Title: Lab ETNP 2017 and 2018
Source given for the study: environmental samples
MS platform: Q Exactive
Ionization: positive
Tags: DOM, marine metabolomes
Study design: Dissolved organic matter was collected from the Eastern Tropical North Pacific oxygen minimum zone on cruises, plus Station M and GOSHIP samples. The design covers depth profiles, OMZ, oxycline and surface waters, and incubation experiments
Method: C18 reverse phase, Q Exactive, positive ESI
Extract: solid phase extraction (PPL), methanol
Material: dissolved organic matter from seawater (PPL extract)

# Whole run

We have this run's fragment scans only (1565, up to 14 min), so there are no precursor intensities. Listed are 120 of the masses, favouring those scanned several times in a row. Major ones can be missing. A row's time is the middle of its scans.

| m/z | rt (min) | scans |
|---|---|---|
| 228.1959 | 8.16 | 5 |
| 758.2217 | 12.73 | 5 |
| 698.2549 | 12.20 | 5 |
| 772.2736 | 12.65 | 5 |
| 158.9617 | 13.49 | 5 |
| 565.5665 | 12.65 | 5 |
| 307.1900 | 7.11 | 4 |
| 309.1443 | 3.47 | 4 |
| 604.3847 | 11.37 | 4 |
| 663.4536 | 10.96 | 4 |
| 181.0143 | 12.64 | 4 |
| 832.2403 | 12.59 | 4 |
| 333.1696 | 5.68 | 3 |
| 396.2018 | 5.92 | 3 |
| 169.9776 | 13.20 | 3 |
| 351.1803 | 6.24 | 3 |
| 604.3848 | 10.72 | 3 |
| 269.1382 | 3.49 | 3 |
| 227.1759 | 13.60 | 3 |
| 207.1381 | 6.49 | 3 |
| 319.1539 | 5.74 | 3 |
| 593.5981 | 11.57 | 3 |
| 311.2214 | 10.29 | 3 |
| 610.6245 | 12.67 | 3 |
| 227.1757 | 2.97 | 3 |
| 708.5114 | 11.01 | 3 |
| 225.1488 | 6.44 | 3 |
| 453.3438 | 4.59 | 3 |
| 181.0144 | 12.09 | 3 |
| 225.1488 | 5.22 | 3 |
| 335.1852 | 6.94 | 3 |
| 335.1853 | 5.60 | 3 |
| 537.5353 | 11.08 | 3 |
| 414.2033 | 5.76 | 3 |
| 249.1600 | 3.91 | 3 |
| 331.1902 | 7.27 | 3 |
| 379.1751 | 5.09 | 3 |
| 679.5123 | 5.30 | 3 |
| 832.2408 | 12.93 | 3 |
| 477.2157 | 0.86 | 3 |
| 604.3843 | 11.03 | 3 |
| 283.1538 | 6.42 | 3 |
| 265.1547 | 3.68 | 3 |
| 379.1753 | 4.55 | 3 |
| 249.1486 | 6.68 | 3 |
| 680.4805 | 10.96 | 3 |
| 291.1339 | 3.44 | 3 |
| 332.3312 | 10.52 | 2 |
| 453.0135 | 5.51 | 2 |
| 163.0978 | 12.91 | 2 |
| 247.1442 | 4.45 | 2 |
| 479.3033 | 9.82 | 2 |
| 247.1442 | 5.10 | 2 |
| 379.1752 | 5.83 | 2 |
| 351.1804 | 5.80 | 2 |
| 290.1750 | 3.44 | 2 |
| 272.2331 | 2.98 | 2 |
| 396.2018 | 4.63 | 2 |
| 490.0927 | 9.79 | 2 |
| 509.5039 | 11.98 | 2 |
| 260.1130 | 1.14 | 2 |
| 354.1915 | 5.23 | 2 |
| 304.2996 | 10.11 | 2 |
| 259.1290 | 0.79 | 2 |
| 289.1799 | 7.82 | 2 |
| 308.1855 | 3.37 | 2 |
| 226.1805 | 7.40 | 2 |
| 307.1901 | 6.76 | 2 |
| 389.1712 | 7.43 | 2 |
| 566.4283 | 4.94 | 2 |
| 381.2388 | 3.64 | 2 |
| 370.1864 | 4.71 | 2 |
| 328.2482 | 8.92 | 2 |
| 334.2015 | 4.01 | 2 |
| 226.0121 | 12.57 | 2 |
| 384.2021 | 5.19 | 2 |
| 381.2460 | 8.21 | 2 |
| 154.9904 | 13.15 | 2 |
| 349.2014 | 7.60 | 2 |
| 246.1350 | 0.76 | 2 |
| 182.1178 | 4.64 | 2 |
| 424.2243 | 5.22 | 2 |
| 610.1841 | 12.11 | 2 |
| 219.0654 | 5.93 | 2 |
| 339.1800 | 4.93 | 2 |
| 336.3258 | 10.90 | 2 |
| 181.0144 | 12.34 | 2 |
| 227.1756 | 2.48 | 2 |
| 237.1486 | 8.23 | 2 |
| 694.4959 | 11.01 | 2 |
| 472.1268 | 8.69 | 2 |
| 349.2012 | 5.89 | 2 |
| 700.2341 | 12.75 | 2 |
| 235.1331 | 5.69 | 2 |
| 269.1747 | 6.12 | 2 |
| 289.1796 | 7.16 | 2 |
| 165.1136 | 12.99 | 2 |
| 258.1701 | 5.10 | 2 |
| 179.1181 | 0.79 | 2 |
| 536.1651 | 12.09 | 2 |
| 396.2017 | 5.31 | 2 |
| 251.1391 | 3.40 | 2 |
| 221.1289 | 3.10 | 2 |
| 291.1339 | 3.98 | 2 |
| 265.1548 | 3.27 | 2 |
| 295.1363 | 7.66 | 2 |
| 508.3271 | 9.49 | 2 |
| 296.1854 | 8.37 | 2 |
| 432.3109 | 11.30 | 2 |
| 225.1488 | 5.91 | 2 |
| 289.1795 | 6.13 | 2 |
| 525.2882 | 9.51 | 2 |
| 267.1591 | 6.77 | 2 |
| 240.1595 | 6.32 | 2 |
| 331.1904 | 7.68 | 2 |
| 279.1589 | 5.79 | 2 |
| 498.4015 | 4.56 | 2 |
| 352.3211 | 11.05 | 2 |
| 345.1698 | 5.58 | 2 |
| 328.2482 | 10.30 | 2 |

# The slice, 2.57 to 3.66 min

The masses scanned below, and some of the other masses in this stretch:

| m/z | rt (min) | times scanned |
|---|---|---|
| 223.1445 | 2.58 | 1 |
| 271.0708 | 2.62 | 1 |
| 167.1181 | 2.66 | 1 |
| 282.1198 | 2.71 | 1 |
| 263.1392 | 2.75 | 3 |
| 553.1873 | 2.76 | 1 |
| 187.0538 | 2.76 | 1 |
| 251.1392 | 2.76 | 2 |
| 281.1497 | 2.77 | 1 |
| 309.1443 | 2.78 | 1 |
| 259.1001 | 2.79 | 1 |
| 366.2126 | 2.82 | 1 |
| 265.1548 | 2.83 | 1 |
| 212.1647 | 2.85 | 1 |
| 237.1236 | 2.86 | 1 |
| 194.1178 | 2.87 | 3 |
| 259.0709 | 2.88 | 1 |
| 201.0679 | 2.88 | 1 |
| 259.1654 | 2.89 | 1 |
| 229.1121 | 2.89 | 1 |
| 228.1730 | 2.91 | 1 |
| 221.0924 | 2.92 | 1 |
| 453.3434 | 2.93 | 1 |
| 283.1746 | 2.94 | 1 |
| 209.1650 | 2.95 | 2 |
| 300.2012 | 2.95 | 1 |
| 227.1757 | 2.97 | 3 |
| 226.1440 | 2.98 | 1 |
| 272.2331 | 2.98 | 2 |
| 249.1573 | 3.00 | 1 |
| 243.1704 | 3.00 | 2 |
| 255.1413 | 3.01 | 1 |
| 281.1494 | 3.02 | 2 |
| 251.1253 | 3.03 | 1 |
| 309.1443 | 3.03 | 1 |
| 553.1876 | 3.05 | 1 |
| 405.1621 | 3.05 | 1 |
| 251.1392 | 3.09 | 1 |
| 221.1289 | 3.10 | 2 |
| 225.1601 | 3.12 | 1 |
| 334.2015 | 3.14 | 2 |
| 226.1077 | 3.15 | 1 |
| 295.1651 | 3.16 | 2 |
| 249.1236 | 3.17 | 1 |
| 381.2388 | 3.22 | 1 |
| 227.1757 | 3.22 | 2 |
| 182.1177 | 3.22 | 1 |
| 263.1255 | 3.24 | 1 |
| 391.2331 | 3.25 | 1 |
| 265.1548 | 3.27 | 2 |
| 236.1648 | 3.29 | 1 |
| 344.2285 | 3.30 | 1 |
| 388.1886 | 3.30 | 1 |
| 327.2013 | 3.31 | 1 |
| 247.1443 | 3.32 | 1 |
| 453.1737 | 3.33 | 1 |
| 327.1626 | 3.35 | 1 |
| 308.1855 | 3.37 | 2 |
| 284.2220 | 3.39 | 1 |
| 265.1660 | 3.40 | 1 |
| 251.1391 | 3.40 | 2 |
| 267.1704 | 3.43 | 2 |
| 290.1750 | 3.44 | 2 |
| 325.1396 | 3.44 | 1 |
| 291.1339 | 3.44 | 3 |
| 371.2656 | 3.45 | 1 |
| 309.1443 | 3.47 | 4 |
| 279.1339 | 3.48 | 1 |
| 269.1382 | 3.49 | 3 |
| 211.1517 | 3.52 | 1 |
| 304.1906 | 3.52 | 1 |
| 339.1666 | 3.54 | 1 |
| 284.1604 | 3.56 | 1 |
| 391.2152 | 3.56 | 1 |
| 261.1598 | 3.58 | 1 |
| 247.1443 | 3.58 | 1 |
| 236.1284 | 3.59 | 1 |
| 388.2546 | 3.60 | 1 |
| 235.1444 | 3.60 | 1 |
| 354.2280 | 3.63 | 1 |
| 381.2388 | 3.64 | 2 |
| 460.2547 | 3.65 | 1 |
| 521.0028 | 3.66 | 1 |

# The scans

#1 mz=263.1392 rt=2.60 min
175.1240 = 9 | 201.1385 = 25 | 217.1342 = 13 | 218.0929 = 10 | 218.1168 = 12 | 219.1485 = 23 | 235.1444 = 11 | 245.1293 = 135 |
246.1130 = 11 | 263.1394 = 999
Ion formula C14H19N2O3+; adduct and structure open.
Structure candidates for C14H18N2O3 [M+H]+, most likely first:
  0.39 CC12C=C(C#N)C(=O)C(C)(C)C1CCN(C(=O)O)C2
  0.11 6-propan-2-yl-6-(2-pyrimidin-5-ylethyl)oxane-2,4-dione, CC(C)C1(CCc2cncnc2)CC(=O)CC(=O)O1
  0.50 something else
Peak formulas, by exact mass:
  m/z 175.1240 C11H15N2+ loss of C3H4O3
  m/z 201.1385 C13H17N2+ loss of CH2O3
  m/z 217.1342 C13H17N2O+ loss of CH2O2
  m/z 218.1168 C13H16NO2+ loss of CH3NO
  m/z 219.1485 C13H19N2O+ loss of CO2
  m/z 235.1444 C13H19N2O2+ loss of CO
  m/z 245.1293 C14H17N2O2+ loss of H2O
  m/z 246.1130 C14H16NO3+ loss of NH3
  m/z 263.1394 precursor

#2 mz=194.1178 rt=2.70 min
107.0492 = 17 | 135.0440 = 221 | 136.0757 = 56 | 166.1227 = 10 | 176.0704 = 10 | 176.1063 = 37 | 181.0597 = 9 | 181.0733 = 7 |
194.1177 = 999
Ion formula C11H16NO2+; adduct and structure open.
Structure candidates, most likely first:
  0.14 isoproterenol, CC(C)NCC(O)c1ccc(O)c(O)c1 as [M+H-H2O]+
  0.06 2-phenyl-2-(propan-2-ylamino)acetic acid, CC(C)NC(C(=O)O)c1ccccc1 as [M+H]+
  0.05 (4-carboxyphenyl)methyl-trimethylazanium, C[N+](C)(C)Cc1ccc(C(=O)O)cc1 as [M]+
  0.04 2-phenyl-2-(propylamino)acetic acid, CCCNC(C(=O)O)c1ccccc1 as [M+H]+
  0.71 something else
Peak formulas, by exact mass:
  m/z 107.0492 C7H7O+ loss of C4H9NO
  m/z 135.0440 C8H7O2+ loss of C3H9N
  m/z 136.0757 C8H10NO+ loss of C3H6O
  m/z 166.1227 C10H16NO+ loss of CO
  m/z 176.1063 C11H14NO+ loss of H2O
  m/z 194.1177 precursor

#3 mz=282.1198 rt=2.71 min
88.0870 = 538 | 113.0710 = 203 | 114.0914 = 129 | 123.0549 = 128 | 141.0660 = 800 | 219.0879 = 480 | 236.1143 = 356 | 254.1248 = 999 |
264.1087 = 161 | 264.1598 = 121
Ion C11H16N5O4+, likely [M+H]+ of C11H15N5O4; structure open.
Peak formulas, by exact mass:
  m/z 88.0870 C3H10N3+ loss of C8H6N2O4
  m/z 113.0710 C5H9N2O+ loss of C6H7N3O3
  m/z 114.0914 C6H12NO+ loss of C5H4N4O3
  m/z 123.0549 C6H7N2O+ loss of C5H9N3O3
  m/z 141.0660 C6H9N2O2+ loss of C5H7N3O2
  m/z 219.0879 C10H11N4O2+ loss of CH5NO2
  m/z 236.1143 C10H14N5O2+ loss of CH2O2
  m/z 254.1248 C10H16N5O3+ loss of CO
  m/z 264.1087 C11H14N5O3+ loss of H2O

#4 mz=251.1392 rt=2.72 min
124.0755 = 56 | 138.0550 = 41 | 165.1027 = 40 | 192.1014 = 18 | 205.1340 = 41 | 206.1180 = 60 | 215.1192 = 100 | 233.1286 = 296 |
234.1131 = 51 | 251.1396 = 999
Ion formula C13H19N2O3+; adduct and structure open.
Peak formulas, by exact mass:
  m/z 124.0755 C7H10NO+ loss of C6H9NO2
  m/z 138.0550 C7H8NO2+ loss of C6H11NO
  m/z 165.1027 C9H13N2O+ loss of C4H6O2
  m/z 192.1014 C11H14NO2+ loss of C2H5NO
  m/z 205.1340 C12H17N2O+ loss of CH2O2
  m/z 206.1180 C12H16NO2+ loss of CH3NO
  m/z 233.1286 C13H17N2O2+ loss of H2O
  m/z 234.1131 C13H16NO3+ loss of NH3
  m/z 251.1396 precursor

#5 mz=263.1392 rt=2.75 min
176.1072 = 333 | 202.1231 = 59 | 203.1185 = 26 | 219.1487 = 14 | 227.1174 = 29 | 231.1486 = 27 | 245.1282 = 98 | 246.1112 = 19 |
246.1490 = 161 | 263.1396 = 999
Ion formula C14H19N2O3+; adduct and structure open.
Peak formulas, by exact mass:
  m/z 176.1072 C11H14NO+ loss of C3H5NO2
  m/z 202.1231 C13H16NO+ loss of CH3NO2
  m/z 203.1185 C12H15N2O+ loss of C2H4O2
  m/z 219.1487 C13H19N2O+ loss of CO2
  m/z 227.1174 C14H15N2O+ loss of 2 H2O
  m/z 245.1282 C14H17N2O2+ loss of H2O
  m/z 263.1396 precursor

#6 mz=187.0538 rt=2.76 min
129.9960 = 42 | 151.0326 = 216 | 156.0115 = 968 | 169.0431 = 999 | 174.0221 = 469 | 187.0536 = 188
Ion C7H11N2O2S+, likely [M+H]+ of C7H10N2O2S; structure open. Likely class: Azoles.
Structure candidates for C7H10N2O2S [M+H]+, most likely first:
  0.47 2-(1-hydroxyethyl)-N-methyl-1,3-thiazole-4-carboxamide, CNC(=O)c1csc(C(C)O)n1
  0.53 something else
Peak formulas, by exact mass:
  m/z 129.9960 C4H4NO2S+ loss of C3H7N
  m/z 151.0326 C7H7N2S+ loss of 2 H2O
  m/z 156.0115 C6H6NO2S+ loss of CH5N
  m/z 169.0431 C7H9N2OS+ loss of H2O
  m/z 187.0536 precursor

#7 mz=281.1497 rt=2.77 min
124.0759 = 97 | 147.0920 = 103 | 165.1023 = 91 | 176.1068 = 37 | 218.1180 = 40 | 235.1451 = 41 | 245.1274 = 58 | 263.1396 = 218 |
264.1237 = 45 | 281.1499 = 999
Ion formula C14H21N2O4+; adduct and structure open.
Peak formulas, by exact mass:
  m/z 124.0759 C7H10NO+ loss of C7H11NO3
  m/z 147.0920 C9H11N2+ loss of C5H10O4
  m/z 165.1023 C9H13N2O+ loss of C5H8O3
  m/z 176.1068 C11H14NO+ loss of C3H7NO3
  m/z 218.1180 C13H16NO2+ loss of CH5NO2
  m/z 235.1451 C13H19N2O2+ loss of CH2O2
  m/z 263.1396 C14H19N2O3+ loss of H2O
  m/z 264.1237 C14H18NO4+ loss of NH3
  m/z 281.1499 precursor

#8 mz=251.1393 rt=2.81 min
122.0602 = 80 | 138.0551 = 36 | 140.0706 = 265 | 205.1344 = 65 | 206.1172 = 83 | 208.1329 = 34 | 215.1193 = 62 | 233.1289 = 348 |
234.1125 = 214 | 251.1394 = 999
Ion C13H19N2O3+, likely [M+H]+ of C13H18N2O3; structure open.
Peak formulas, by exact mass:
  m/z 122.0602 C7H8NO+ loss of C6H11NO2
  m/z 138.0551 C7H8NO2+ loss of C6H11NO
  m/z 140.0706 C7H10NO2+ loss of C6H9NO
  m/z 205.1344 C12H17N2O+ loss of CH2O2
  m/z 206.1172 C12H16NO2+ loss of CH3NO
  m/z 208.1329 C12H18NO2+ loss of HNCO
  m/z 233.1289 C13H17N2O2+ loss of H2O
  m/z 234.1125 C13H16NO3+ loss of NH3
  m/z 251.1394 precursor

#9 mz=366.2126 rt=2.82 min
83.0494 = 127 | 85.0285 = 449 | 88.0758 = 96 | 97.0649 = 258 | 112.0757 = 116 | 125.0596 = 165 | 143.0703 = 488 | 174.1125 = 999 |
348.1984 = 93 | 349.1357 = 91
Ion formula C16H32NO8+; adduct and structure open.
Peak formulas, by exact mass:
  m/z 83.0494 C5H7O+
  m/z 85.0285 C4H5O2+
  m/z 88.0758 C4H10NO+
  m/z 97.0649 C6H9O+
  m/z 112.0757 C6H10NO+
  m/z 125.0596 C7H9O2+
  m/z 143.0703 C7H11O3+
  m/z 174.1125 C8H16NO3+ loss of C8H16O5

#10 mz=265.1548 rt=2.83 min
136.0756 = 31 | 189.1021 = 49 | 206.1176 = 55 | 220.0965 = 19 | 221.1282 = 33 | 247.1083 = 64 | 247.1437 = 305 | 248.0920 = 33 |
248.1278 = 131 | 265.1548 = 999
Ion formula C14H21N2O3+; adduct and structure open.
Peak formulas, by exact mass:
  m/z 136.0756 C8H10NO+ loss of C6H11NO2
  m/z 189.1021 C11H13N2O+ loss of C3H8O2
  m/z 206.1176 C12H16NO2+ loss of C2H5NO
  m/z 220.0965 C12H14NO3+ loss of C2H7N
  m/z 221.1282 C12H17N2O2+ loss of C2H4O
  m/z 247.1437 C14H19N2O2+ loss of H2O
  m/z 248.1278 C14H18NO3+ loss of NH3
  m/z 265.1548 precursor

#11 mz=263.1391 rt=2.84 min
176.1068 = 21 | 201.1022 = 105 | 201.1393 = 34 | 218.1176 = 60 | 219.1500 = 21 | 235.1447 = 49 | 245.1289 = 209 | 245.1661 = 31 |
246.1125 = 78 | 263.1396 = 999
Ion formula C14H19N2O3+; adduct and structure open.
Peak formulas, by exact mass:
  m/z 176.1068 C11H14NO+ loss of C3H5NO2
  m/z 201.1022 C12H13N2O+ loss of C2H6O2
  m/z 201.1393 C13H17N2+ loss of CH2O3
  m/z 218.1176 C13H16NO2+ loss of CH3NO
  m/z 219.1500 C13H19N2O+ loss of CO2
  m/z 235.1447 C13H19N2O2+ loss of CO
  m/z 245.1289 C14H17N2O2+ loss of H2O
  m/z 246.1125 C14H16NO3+ loss of NH3
  m/z 263.1396 precursor

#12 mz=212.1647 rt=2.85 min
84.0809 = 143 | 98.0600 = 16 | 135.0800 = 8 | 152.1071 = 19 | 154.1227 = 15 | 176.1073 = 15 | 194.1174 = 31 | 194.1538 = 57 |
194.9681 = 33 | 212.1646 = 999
Ion formula C12H22NO2+; adduct and structure open.
Peak formulas, by exact mass:
  m/z 84.0809 C5H10N+ loss of C7H12O2
  m/z 98.0600 C5H8NO+ loss of C7H14O
  m/z 135.0800 C9H11O+
  m/z 152.1071 C9H14NO+ loss of C3H8O
  m/z 154.1227 C9H16NO+ loss of C3H6O
  m/z 194.1538 C12H20NO+ loss of H2O
  m/z 212.1646 precursor

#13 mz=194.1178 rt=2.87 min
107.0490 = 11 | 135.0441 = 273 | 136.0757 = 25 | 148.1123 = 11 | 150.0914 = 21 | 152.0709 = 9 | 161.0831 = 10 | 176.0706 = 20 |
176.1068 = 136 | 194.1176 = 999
Ion formula C11H16NO2+; adduct and structure open.
Peak formulas, by exact mass:
  m/z 135.0441 C8H7O2+ loss of C3H9N
  m/z 136.0757 C8H10NO+ loss of C3H6O
  m/z 148.1123 C10H14N+ loss of CH2O2
  m/z 150.0914 C9H12NO+ loss of C2H4O
  m/z 176.1068 C11H14NO+ loss of H2O
  m/z 194.1176 precursor

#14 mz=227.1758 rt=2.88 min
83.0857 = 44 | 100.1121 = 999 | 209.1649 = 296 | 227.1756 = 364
Ion formula C12H23N2O2+; adduct and structure open.
Peak formulas, by exact mass:
  m/z 83.0857 C6H11+ loss of C6H12N2O2
  m/z 100.1121 C6H14N+ loss of C6H9NO2
  m/z 209.1649 C12H21N2O+ loss of H2O
  m/z 227.1756 precursor

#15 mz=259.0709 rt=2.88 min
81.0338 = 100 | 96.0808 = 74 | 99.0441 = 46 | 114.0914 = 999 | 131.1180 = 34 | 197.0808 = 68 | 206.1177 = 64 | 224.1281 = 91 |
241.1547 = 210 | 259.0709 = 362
Low-mass fragments fit 96.0808 C6H10N+, 81.0338 C5H5O+.

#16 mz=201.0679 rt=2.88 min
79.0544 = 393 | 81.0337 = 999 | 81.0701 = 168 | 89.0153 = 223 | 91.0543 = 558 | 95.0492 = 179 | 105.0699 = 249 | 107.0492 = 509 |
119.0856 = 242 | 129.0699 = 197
Formula candidates: C10H14ClO2+, score 0.54; C9H14O3P+, score 0.41. If C10H14ClO2+: fragment formulas: 129.0699 C10H9+, 119.0856 C9H11+, 107.0492 C7H7O+, 105.0699 C8H9+, 95.0492 C6H7O+, 91.0543 C7H7+, 89.0153 C4H6Cl+, 81.0701 C6H9+, 81.0337 C5H5O+, 79.0544 C6H7+.

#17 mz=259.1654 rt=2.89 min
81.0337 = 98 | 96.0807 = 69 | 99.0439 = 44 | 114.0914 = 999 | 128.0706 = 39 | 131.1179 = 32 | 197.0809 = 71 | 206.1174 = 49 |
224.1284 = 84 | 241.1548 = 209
Ion C12H23N2O4+, likely [M+H]+ of C12H22N2O4; structure open.
Structure candidates for C12H22N2O4 [M+H]+, most likely first:
  0.15 NC(=O)CCCCCNC(=O)CCCCC(=O)O (in silico)
  0.85 something else
Peak formulas, by exact mass:
  m/z 81.0337 C5H5O+ loss of C7H18N2O3
  m/z 96.0807 C6H10N+ loss of C6H13NO4
  m/z 99.0439 C5H7O2+ loss of C7H16N2O2
  m/z 114.0914 C6H12NO+ loss of C6H11NO3
  m/z 206.1174 C12H16NO2+ loss of 2 H2O + NH3
  m/z 224.1284 C12H18NO3+ loss of H2O + NH3
  m/z 241.1548 C12H21N2O3+ loss of H2O

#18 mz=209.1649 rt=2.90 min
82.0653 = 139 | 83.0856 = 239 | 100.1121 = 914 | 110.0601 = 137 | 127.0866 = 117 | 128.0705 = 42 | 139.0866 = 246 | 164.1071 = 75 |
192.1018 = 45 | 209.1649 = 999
Ion formula C12H21N2O+; adduct and structure open.
Peak formulas, by exact mass:
  m/z 82.0653 C5H8N+ loss of C7H13NO
  m/z 83.0856 C6H11+ loss of C6H10N2O
  m/z 100.1121 C6H14N+ loss of C6H7NO
  m/z 110.0601 C6H8NO+ loss of C6H13N
  m/z 127.0866 C6H11N2O+ loss of C6H10
  m/z 139.0866 C7H11N2O+ loss of C5H10
  m/z 164.1071 C10H14NO+ loss of C2H7N
  m/z 209.1649 precursor

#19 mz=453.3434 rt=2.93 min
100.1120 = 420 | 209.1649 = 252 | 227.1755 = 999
Ion formula C24H45N4O4+; adduct and structure open.
Peak formulas, by exact mass:
  m/z 100.1120 C6H14N+
  m/z 209.1649 C12H21N2O+
  m/z 227.1755 C12H23N2O2+

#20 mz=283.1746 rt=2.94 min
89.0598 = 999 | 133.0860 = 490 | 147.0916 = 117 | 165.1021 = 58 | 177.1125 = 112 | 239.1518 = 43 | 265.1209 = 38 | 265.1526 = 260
Likely Hexaethylene glycol, OCCOCCOCCOCCOCCOCCO (C12H26O7, [M+H]+).
Structure candidates for C12H26O7 [M+H]+, most likely first:
  0.82 Hexaethylene glycol, OCCOCCOCCOCCOCCOCCO
  0.18 something else
Peak formulas, by exact mass:
  m/z 89.0598 C4H9O2+ loss of C8H18O5
  m/z 133.0860 C6H13O3+ loss of C6H14O4
  m/z 177.1125 C8H17O4+ loss of C4H10O3

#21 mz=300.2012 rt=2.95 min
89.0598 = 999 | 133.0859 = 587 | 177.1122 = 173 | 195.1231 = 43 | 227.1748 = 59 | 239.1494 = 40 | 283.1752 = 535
Elutes with scan 20, and the two masses fit one molecule, C12H26O7, as [M+H]+ there and [M+NH4]+ here. C12H26O7, seen as [M+NH4]+; assigned to Hexaethylene glycol, OCCOCCOCCOCCOCCOCCO. Likely class: Organooxygen compounds.
Structure candidates for C12H26O7 [M+NH4]+, most likely first:
  0.95 Hexaethylene glycol, OCCOCCOCCOCCOCCOCCO
  0.05 something else
Peak formulas, by exact mass:
  m/z 89.0598 C4H9O2+
  m/z 133.0859 C6H13O3+
  m/z 195.1231 C8H19O5+ loss of C4H11NO2
  m/z 283.1752 C12H27O7+ loss of NH3

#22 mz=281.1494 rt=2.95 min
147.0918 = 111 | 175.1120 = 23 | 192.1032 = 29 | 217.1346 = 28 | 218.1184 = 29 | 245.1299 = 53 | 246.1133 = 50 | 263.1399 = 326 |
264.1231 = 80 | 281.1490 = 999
Ion formula C14H21N2O4+; adduct and structure open.
Peak formulas, by exact mass:
  m/z 147.0918 C9H11N2+ loss of C5H10O4
  m/z 175.1120 C12H15O+ loss of C2H6N2O3
  m/z 218.1184 C13H16NO2+ loss of CH5NO2
  m/z 246.1133 C14H16NO3+ loss of H2O + NH3
  m/z 263.1399 C14H19N2O3+ loss of H2O
  m/z 264.1231 C14H18NO4+ loss of NH3
  m/z 281.1490 precursor

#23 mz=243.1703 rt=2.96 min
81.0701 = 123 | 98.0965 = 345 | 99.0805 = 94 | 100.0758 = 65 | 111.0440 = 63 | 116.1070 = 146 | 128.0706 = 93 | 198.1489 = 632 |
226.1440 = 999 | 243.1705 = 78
Ion formula C12H23N2O3+; adduct and structure open.
Structure candidates for C12H22N2O3 [M+H]+, most likely first:
  0.11 NC(=O)CCCCC(=O)NCCCCCC=O (in silico)
  0.89 something else
Peak formulas, by exact mass:
  m/z 81.0701 C6H9+ loss of C6H14N2O3
  m/z 98.0965 C6H12N+ loss of C6H11NO3
  m/z 99.0805 C6H11O+ loss of C6H12N2O2
  m/z 100.0758 C5H10NO+ loss of C7H13NO2
  m/z 111.0440 C6H7O2+ loss of C6H16N2O
  m/z 116.1070 C6H14NO+ loss of C6H9NO2
  m/z 128.0706 C6H10NO2+ loss of C6H13NO
  m/z 198.1489 C11H20NO2+ loss of CH3NO
  m/z 226.1440 C12H20NO3+ loss of NH3
  m/z 243.1705 precursor

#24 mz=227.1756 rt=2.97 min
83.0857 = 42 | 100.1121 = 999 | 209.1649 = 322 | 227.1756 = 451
Ion formula C12H23N2O2+; adduct and structure open.
Peak formulas, by exact mass:
  m/z 83.0857 C6H11+ loss of C6H12N2O2
  m/z 100.1121 C6H14N+ loss of C6H9NO2
  m/z 209.1649 C12H21N2O+ loss of H2O
  m/z 227.1756 precursor

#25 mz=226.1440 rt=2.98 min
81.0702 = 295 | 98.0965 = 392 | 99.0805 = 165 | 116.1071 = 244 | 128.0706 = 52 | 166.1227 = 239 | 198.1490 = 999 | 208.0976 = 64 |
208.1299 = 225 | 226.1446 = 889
Ion formula C12H20NO3+; adduct and structure open.
Peak formulas, by exact mass:
  m/z 81.0702 C6H9+ loss of C6H11NO3
  m/z 98.0965 C6H12N+ loss of C6H8O3
  m/z 99.0805 C6H11O+ loss of C6H9NO2
  m/z 116.1071 C6H14NO+ loss of C6H6O2
  m/z 128.0706 C6H10NO2+ loss of C6H10O
  m/z 166.1227 C10H16NO+ loss of C2H4O2
  m/z 198.1490 C11H20NO2+ loss of CO
  m/z 226.1446 precursor

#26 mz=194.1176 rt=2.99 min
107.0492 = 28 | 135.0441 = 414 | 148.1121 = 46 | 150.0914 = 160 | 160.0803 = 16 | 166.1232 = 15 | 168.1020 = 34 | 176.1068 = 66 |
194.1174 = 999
Ion C11H16NO2+, likely [M+H]+ of C11H15NO2; structure open.
Structure candidates for C11H15NO2 [M+H]+, most likely first:
  0.06 2-phenyl-2-(propylamino)acetic acid, CCCNC(C(=O)O)c1ccccc1
  0.06 2-phenyl-2-(trimethylazaniumyl)acetate, C[N+](C)(C)C(C(=O)[O-])c1ccccc1
  0.88 something else
Peak formulas, by exact mass:
  m/z 107.0492 C7H7O+ loss of C4H9NO
  m/z 135.0441 C8H7O2+ loss of C3H9N
  m/z 148.1121 C10H14N+ loss of CH2O2
  m/z 150.0914 C9H12NO+ loss of C2H4O
  m/z 168.1020 C9H14NO2+ loss of C2H2
  m/z 176.1068 C11H14NO+ loss of H2O
  m/z 194.1174 precursor

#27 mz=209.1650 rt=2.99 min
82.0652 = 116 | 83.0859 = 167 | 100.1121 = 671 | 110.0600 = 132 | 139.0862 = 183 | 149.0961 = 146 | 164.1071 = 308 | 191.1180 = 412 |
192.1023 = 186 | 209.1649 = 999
Ion formula C12H21N2O+; adduct and structure open.
Peak formulas, by exact mass:
  m/z 82.0652 C5H8N+ loss of C7H13NO
  m/z 83.0859 C6H11+ loss of C6H10N2O
  m/z 100.1121 C6H14N+ loss of C6H7NO
  m/z 110.0600 C6H8NO+ loss of C6H13N
  m/z 139.0862 C7H11N2O+ loss of C5H10
  m/z 149.0961 C10H13O+ loss of C2H8N2
  m/z 164.1071 C10H14NO+ loss of C2H7N
  m/z 209.1649 precursor

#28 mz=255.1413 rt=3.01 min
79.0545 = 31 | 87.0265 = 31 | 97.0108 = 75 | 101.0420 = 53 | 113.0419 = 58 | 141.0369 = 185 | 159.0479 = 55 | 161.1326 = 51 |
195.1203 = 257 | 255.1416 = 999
Ion formula C14H23O2S+; adduct and structure open.
Peak formulas, by exact mass:
  m/z 79.0545 C6H7+ loss of C8H16O2S
  m/z 87.0265 C4H7S+ loss of C10H16O2
  m/z 97.0108 C5H5S+ loss of C9H18O2
  m/z 101.0420 C5H9S+ loss of C9H14O2
  m/z 113.0419 C6H9S+ loss of C8H14O2
  m/z 141.0369 C7H9OS+ loss of C7H14O
  m/z 159.0479 C7H11O2S+ loss of C7H12
  m/z 161.1326 C12H17+ loss of C2H6O2S
  m/z 195.1203 C12H19S+ loss of C2H4O2
  m/z 255.1416 precursor

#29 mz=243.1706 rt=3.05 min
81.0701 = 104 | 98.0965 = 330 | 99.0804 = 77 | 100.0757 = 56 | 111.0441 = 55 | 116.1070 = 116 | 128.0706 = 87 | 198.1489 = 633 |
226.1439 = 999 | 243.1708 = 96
Ion formula C12H23N2O3+; adduct and structure open.
Structure candidates for C12H22N2O3 [M+H]+, most likely first:
  0.11 NC(=O)CCCCC(=O)NCCCCCC=O (in silico)
  0.89 something else
Peak formulas, by exact mass:
  m/z 81.0701 C6H9+ loss of C6H14N2O3
  m/z 98.0965 C6H12N+ loss of C6H11NO3
  m/z 99.0804 C6H11O+ loss of C6H12N2O2
  m/z 100.0757 C5H10NO+ loss of C7H13NO2
  m/z 111.0441 C6H7O2+ loss of C6H16N2O
  m/z 116.1070 C6H14NO+ loss of C6H9NO2
  m/z 128.0706 C6H10NO2+ loss of C6H13NO
  m/z 198.1489 C11H20NO2+ loss of CH3NO
  m/z 226.1439 C12H20NO3+ loss of NH3
  m/z 243.1708 precursor

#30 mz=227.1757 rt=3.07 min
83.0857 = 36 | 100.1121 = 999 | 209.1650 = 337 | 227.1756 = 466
Ion formula C12H23N2O2+; adduct and structure open.
Peak formulas, by exact mass:
  m/z 100.1121 C6H14N+ loss of C6H9NO2
  m/z 209.1650 C12H21N2O+ loss of H2O
  m/z 227.1756 precursor

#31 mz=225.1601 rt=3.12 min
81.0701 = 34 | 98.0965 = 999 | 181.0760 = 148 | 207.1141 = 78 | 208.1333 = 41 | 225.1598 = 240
Ion formula C12H21N2O2+; adduct and structure open.
Peak formulas, by exact mass:
  m/z 98.0965 C6H12N+ loss of C6H9NO2
  m/z 208.1333 C12H18NO2+ loss of NH3
  m/z 225.1598 precursor

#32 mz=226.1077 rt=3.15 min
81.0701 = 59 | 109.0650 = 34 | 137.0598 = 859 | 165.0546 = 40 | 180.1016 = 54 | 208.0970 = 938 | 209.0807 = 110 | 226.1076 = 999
Ion C11H16NO4+, likely [M+H]+ of C11H15NO4; structure open.
Peak formulas, by exact mass:
  m/z 81.0701 C6H9+ loss of C5H7NO4
  m/z 137.0598 C8H9O2+ loss of C3H7NO2
  m/z 165.0546 C9H9O3+ loss of C2H7NO
  m/z 180.1016 C10H14NO2+ loss of CH2O2
  m/z 208.0970 C11H14NO3+ loss of H2O
  m/z 209.0807 C11H13O4+ loss of NH3
  m/z 226.1076 precursor

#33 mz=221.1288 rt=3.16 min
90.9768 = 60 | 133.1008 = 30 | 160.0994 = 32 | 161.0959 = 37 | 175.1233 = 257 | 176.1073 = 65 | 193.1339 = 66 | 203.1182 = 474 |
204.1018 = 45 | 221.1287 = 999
Ion C12H17N2O2+, likely [M+H]+ of C12H16N2O2; structure open.
Peak formulas, by exact mass:
  m/z 133.1008 C10H13+ loss of C2H4N2O2
  m/z 161.0959 C11H13O+ loss of CH4N2O
  m/z 175.1233 C11H15N2+ loss of CH2O2
  m/z 176.1073 C11H14NO+ loss of CH3NO
  m/z 193.1339 C11H17N2O+ loss of CO
  m/z 203.1182 C12H15N2O+ loss of H2O
  m/z 204.1018 C12H14NO2+ loss of NH3
  m/z 221.1287 precursor

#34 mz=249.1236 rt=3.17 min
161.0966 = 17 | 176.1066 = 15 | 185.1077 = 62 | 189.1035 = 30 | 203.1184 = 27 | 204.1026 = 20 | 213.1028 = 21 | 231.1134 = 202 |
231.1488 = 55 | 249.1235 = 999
Ion formula C13H17N2O3+; adduct and structure open.
Peak formulas, by exact mass:
  m/z 161.0966 C11H13O+ loss of C2H4N2O2
  m/z 176.1066 C11H14NO+ loss of C2H3NO2
  m/z 185.1077 C12H13N2+ loss of CH2O2 + H2O
  m/z 203.1184 C12H15N2O+ loss of CH2O2
  m/z 204.1026 C12H14NO2+ loss of CH3NO
  m/z 213.1028 C13H13N2O+ loss of 2 H2O
  m/z 231.1134 C13H15N2O2+ loss of H2O
  m/z 249.1235 precursor

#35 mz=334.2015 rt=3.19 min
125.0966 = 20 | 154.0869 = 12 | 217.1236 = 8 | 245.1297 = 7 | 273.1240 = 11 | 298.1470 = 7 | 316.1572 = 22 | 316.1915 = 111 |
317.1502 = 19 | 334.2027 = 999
Ion C19H28NO4+, likely [M+H]+ of C19H27NO4; structure open.
Structure candidates for C19H27NO4 [M+H]+, most likely first:
  0.46 Drotebanol, COc1ccc2c(c1OC)C13CCN(C)C(C2)C1(O)CCC(O)C3
  0.04 COc1cc2c(cc1OC)C1CCC(CC(C)(C)O)CN1CC2=O
  0.04 COC(=O)CC1CCN2CCC(O)(c3ccccc3OC)CC2C1
  0.46 something else
Peak formulas, by exact mass:
  m/z 125.0966 C8H13O+
  m/z 154.0869 C8H12NO2+ loss of C11H16O2
  m/z 316.1915 C19H26NO3+ loss of H2O
  m/z 334.2027 precursor

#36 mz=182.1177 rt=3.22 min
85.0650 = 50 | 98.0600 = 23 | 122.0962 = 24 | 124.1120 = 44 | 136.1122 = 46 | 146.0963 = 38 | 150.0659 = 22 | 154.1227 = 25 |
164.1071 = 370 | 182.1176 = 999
Ion C10H16NO2+, likely [M+H]+ of C10H15NO2; structure open.
Peak formulas, by exact mass:
  m/z 85.0650 C5H9O+ loss of C5H7NO
  m/z 98.0600 C5H8NO+ loss of C5H8O
  m/z 122.0962 C8H12N+ loss of C2H4O2
  m/z 124.1120 C8H14N+ loss of C2H2O2
  m/z 136.1122 C9H14N+ loss of CH2O2
  m/z 146.0963 C10H12N+ loss of 2 H2O
  m/z 154.1227 C9H16NO+ loss of CO
  m/z 164.1071 C10H14NO+ loss of H2O
  m/z 182.1176 precursor

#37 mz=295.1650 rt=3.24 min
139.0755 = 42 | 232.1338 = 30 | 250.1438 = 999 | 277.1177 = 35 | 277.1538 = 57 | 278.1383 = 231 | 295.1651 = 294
Ion formula C15H23N2O4+; adduct and structure open.
Peak formulas, by exact mass:
  m/z 139.0755 C8H11O2+ loss of C7H12N2O2
  m/z 250.1438 C14H20NO3+ loss of CH3NO
  m/z 277.1538 C15H21N2O3+ loss of H2O
  m/z 278.1383 C15H20NO4+ loss of NH3
  m/z 295.1651 precursor

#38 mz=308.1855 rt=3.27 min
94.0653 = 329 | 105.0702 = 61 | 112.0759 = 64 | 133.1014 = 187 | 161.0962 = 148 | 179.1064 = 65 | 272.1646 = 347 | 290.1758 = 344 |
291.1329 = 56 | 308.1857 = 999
Ion formula C17H26NO4+; adduct and structure open.
Peak formulas, by exact mass:
  m/z 94.0653 C6H8N+
  m/z 105.0702 C8H9+
  m/z 112.0759 C6H10NO+ loss of C11H16O3
  m/z 133.1014 C10H13+ loss of C7H13NO4
  m/z 161.0962 C11H13O+ loss of C6H13NO3
  m/z 179.1064 C11H15O2+ loss of C6H11NO2
  m/z 272.1646 C17H22NO2+ loss of 2 H2O
  m/z 290.1758 C17H24NO3+ loss of H2O
  m/z 308.1857 precursor

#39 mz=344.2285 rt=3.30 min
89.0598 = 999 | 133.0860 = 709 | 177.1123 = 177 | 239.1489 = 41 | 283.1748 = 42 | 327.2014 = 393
C14H30O8, seen as [M+NH4]+; assigned to heptaethylene glycol, OCCOCCOCCOCCOCCOCCOCCO.
Structure candidates for C14H30O8 [M+NH4]+, most likely first:
  0.96 heptaethylene glycol, OCCOCCOCCOCCOCCOCCOCCO
  0.04 something else
Peak formulas, by exact mass:
  m/z 89.0598 C4H9O2+
  m/z 133.0860 C6H13O3+
  m/z 177.1123 C8H17O4+
  m/z 239.1489 C10H23O6+ loss of C4H11NO2
  m/z 283.1748 C12H27O7+ loss of C2H7NO
  m/z 327.2014 C14H31O8+ loss of NH3

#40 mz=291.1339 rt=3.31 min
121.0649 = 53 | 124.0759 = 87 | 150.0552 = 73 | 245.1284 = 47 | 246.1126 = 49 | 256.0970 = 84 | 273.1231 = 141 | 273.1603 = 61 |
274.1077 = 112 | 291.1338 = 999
Ion formula C15H19N2O4+; adduct and structure open.
Peak formulas, by exact mass:
  m/z 121.0649 C8H9O+ loss of C7H10N2O3
  m/z 124.0759 C7H10NO+ loss of C8H9NO3
  m/z 150.0552 C8H8NO2+ loss of C7H11NO2
  m/z 245.1284 C14H17N2O2+ loss of CH2O2
  m/z 246.1126 C14H16NO3+ loss of CH3NO
  m/z 256.0970 C15H14NO3+ loss of H2O + NH3
  m/z 273.1231 C15H17N2O3+ loss of H2O
  m/z 274.1077 C15H16NO4+ loss of NH3
  m/z 291.1338 precursor

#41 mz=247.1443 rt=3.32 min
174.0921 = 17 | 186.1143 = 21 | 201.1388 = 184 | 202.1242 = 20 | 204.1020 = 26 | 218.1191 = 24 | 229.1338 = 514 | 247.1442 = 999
Ion formula C14H19N2O2+; adduct and structure open.
Peak formulas, by exact mass:
  m/z 201.1388 C13H17N2+ loss of CH2O2
  m/z 204.1020 C12H14NO2+ loss of C2H5N
  m/z 229.1338 C14H17N2O+ loss of H2O
  m/z 247.1442 precursor

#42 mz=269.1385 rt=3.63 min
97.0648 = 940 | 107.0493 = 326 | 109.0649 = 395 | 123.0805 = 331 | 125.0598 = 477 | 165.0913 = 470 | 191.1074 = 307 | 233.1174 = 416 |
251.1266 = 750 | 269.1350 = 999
Neutral losses: 2 H2O to 233.1174, C6H10O4 to 123.0805. Low-mass fragments fit 165.0913 C10H13O2+, 125.0598 C7H9O2+, 123.0805 C8H11O+, 109.0649 C7H9O+, 107.0493 C7H7O+, 97.0648 C6H9O+.

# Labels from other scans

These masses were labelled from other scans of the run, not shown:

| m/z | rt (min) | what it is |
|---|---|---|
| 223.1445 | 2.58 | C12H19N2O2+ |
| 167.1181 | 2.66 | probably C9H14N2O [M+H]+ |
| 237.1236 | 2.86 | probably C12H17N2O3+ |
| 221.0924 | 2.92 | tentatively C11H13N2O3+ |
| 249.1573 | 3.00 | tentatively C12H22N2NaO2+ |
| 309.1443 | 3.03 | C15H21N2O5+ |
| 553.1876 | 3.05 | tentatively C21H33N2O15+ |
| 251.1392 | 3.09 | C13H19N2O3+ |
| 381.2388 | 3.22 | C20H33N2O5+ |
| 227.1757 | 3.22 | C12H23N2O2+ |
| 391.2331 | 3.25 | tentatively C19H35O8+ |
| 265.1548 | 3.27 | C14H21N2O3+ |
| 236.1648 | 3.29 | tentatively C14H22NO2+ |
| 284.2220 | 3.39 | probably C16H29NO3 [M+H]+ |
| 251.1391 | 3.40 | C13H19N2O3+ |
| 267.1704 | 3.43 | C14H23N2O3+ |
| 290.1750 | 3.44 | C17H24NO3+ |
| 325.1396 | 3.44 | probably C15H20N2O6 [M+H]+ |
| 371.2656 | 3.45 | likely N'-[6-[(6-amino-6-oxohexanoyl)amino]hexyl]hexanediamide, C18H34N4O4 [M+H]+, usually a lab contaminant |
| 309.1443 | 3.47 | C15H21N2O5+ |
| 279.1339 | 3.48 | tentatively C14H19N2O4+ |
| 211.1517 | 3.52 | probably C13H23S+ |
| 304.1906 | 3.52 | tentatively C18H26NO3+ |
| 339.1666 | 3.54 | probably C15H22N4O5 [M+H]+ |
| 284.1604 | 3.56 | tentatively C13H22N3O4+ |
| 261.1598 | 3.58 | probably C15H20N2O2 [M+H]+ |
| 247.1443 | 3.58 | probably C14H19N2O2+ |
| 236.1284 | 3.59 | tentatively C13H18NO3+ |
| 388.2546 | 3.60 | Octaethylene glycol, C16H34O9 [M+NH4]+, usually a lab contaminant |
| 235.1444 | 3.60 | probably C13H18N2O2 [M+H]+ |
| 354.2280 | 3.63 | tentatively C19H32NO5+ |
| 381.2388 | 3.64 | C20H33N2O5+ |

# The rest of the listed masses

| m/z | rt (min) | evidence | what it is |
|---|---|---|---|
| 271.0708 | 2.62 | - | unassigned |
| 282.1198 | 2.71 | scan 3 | probably C11H15N5O4 [M+H]+ |
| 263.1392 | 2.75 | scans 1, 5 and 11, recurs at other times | C14H19N2O3+ (perhaps background, or a peak's tail) |
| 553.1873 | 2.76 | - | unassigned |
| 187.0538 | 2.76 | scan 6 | probably C7H10N2O2S [M+H]+ |
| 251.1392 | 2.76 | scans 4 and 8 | probably C13H18N2O3 [M+H]+ |
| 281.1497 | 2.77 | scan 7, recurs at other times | C14H21N2O4+ (perhaps background, or a peak's tail) |
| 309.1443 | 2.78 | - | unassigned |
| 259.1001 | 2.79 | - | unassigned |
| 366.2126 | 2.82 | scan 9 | C16H32NO8+ |
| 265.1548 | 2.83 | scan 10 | C14H21N2O3+ |
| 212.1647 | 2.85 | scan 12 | C12H22NO2+ |
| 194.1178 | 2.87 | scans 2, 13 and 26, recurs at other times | probably C11H15NO2 [M+H]+ (perhaps background, or a peak's tail) |
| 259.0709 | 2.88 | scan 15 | unassigned |
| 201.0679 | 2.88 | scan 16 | unassigned |
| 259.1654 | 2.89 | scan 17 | probably C12H22N2O4 [M+H]+ |
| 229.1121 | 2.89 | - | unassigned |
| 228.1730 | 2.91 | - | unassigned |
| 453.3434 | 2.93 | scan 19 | C24H45N4O4+ |
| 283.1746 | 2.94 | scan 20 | likely Hexaethylene glycol, C12H26O7 [M+H]+, usually a lab contaminant |
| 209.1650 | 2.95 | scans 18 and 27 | C12H21N2O+ |
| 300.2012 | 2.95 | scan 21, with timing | probably [M+NH4]+ of the molecule that gives 283.1746 (likely Hexaethylene glycol), usually a lab contaminant |
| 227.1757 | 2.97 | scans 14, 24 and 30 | C12H23N2O2+ |
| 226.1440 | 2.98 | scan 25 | C12H20NO3+ |
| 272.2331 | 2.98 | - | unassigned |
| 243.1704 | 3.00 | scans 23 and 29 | C12H23N2O3+ |
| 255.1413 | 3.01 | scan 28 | C14H23O2S+ |
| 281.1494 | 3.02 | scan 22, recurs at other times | C14H21N2O4+ (perhaps background, or a peak's tail) |
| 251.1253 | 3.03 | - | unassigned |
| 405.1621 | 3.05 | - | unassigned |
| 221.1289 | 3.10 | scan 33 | probably C12H16N2O2 [M+H]+ |
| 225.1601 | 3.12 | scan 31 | C12H21N2O2+ |
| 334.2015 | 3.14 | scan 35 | probably C19H27NO4 [M+H]+ |
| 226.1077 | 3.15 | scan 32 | probably C11H15NO4 [M+H]+ |
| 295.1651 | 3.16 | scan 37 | C15H23N2O4+ |
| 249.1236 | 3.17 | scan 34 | C13H17N2O3+ |
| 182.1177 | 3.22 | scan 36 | probably C10H15NO2 [M+H]+ |
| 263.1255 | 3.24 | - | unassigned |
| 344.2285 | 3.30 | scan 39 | heptaethylene glycol, C14H30O8 [M+NH4]+, usually a lab contaminant |
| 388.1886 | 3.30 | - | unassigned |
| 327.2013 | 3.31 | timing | probably [M+H]+ of the molecule that gives 344.2285 (heptaethylene glycol), usually a lab contaminant |
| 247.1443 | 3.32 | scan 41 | C14H19N2O2+ |
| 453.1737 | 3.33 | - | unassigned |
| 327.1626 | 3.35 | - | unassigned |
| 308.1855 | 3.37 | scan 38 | C17H26NO4+ |
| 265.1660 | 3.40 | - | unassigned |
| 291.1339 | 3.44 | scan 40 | C15H19N2O4+ |
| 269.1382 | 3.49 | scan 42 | unassigned |
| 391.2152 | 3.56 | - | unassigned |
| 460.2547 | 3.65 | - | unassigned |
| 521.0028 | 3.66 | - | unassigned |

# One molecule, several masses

- At 2.94 min, 2 masses probably come from one molecule, likely Hexaethylene glycol (C12H26O7), usually a lab contaminant: 283.1746 [M+H]+ and 300.2012 [M+NH4]+.
- At 3.30 min, 2 masses probably come from one molecule, heptaethylene glycol (C14H30O8), usually a lab contaminant: 344.2285 [M+NH4]+ and 327.2013 [M+H]+.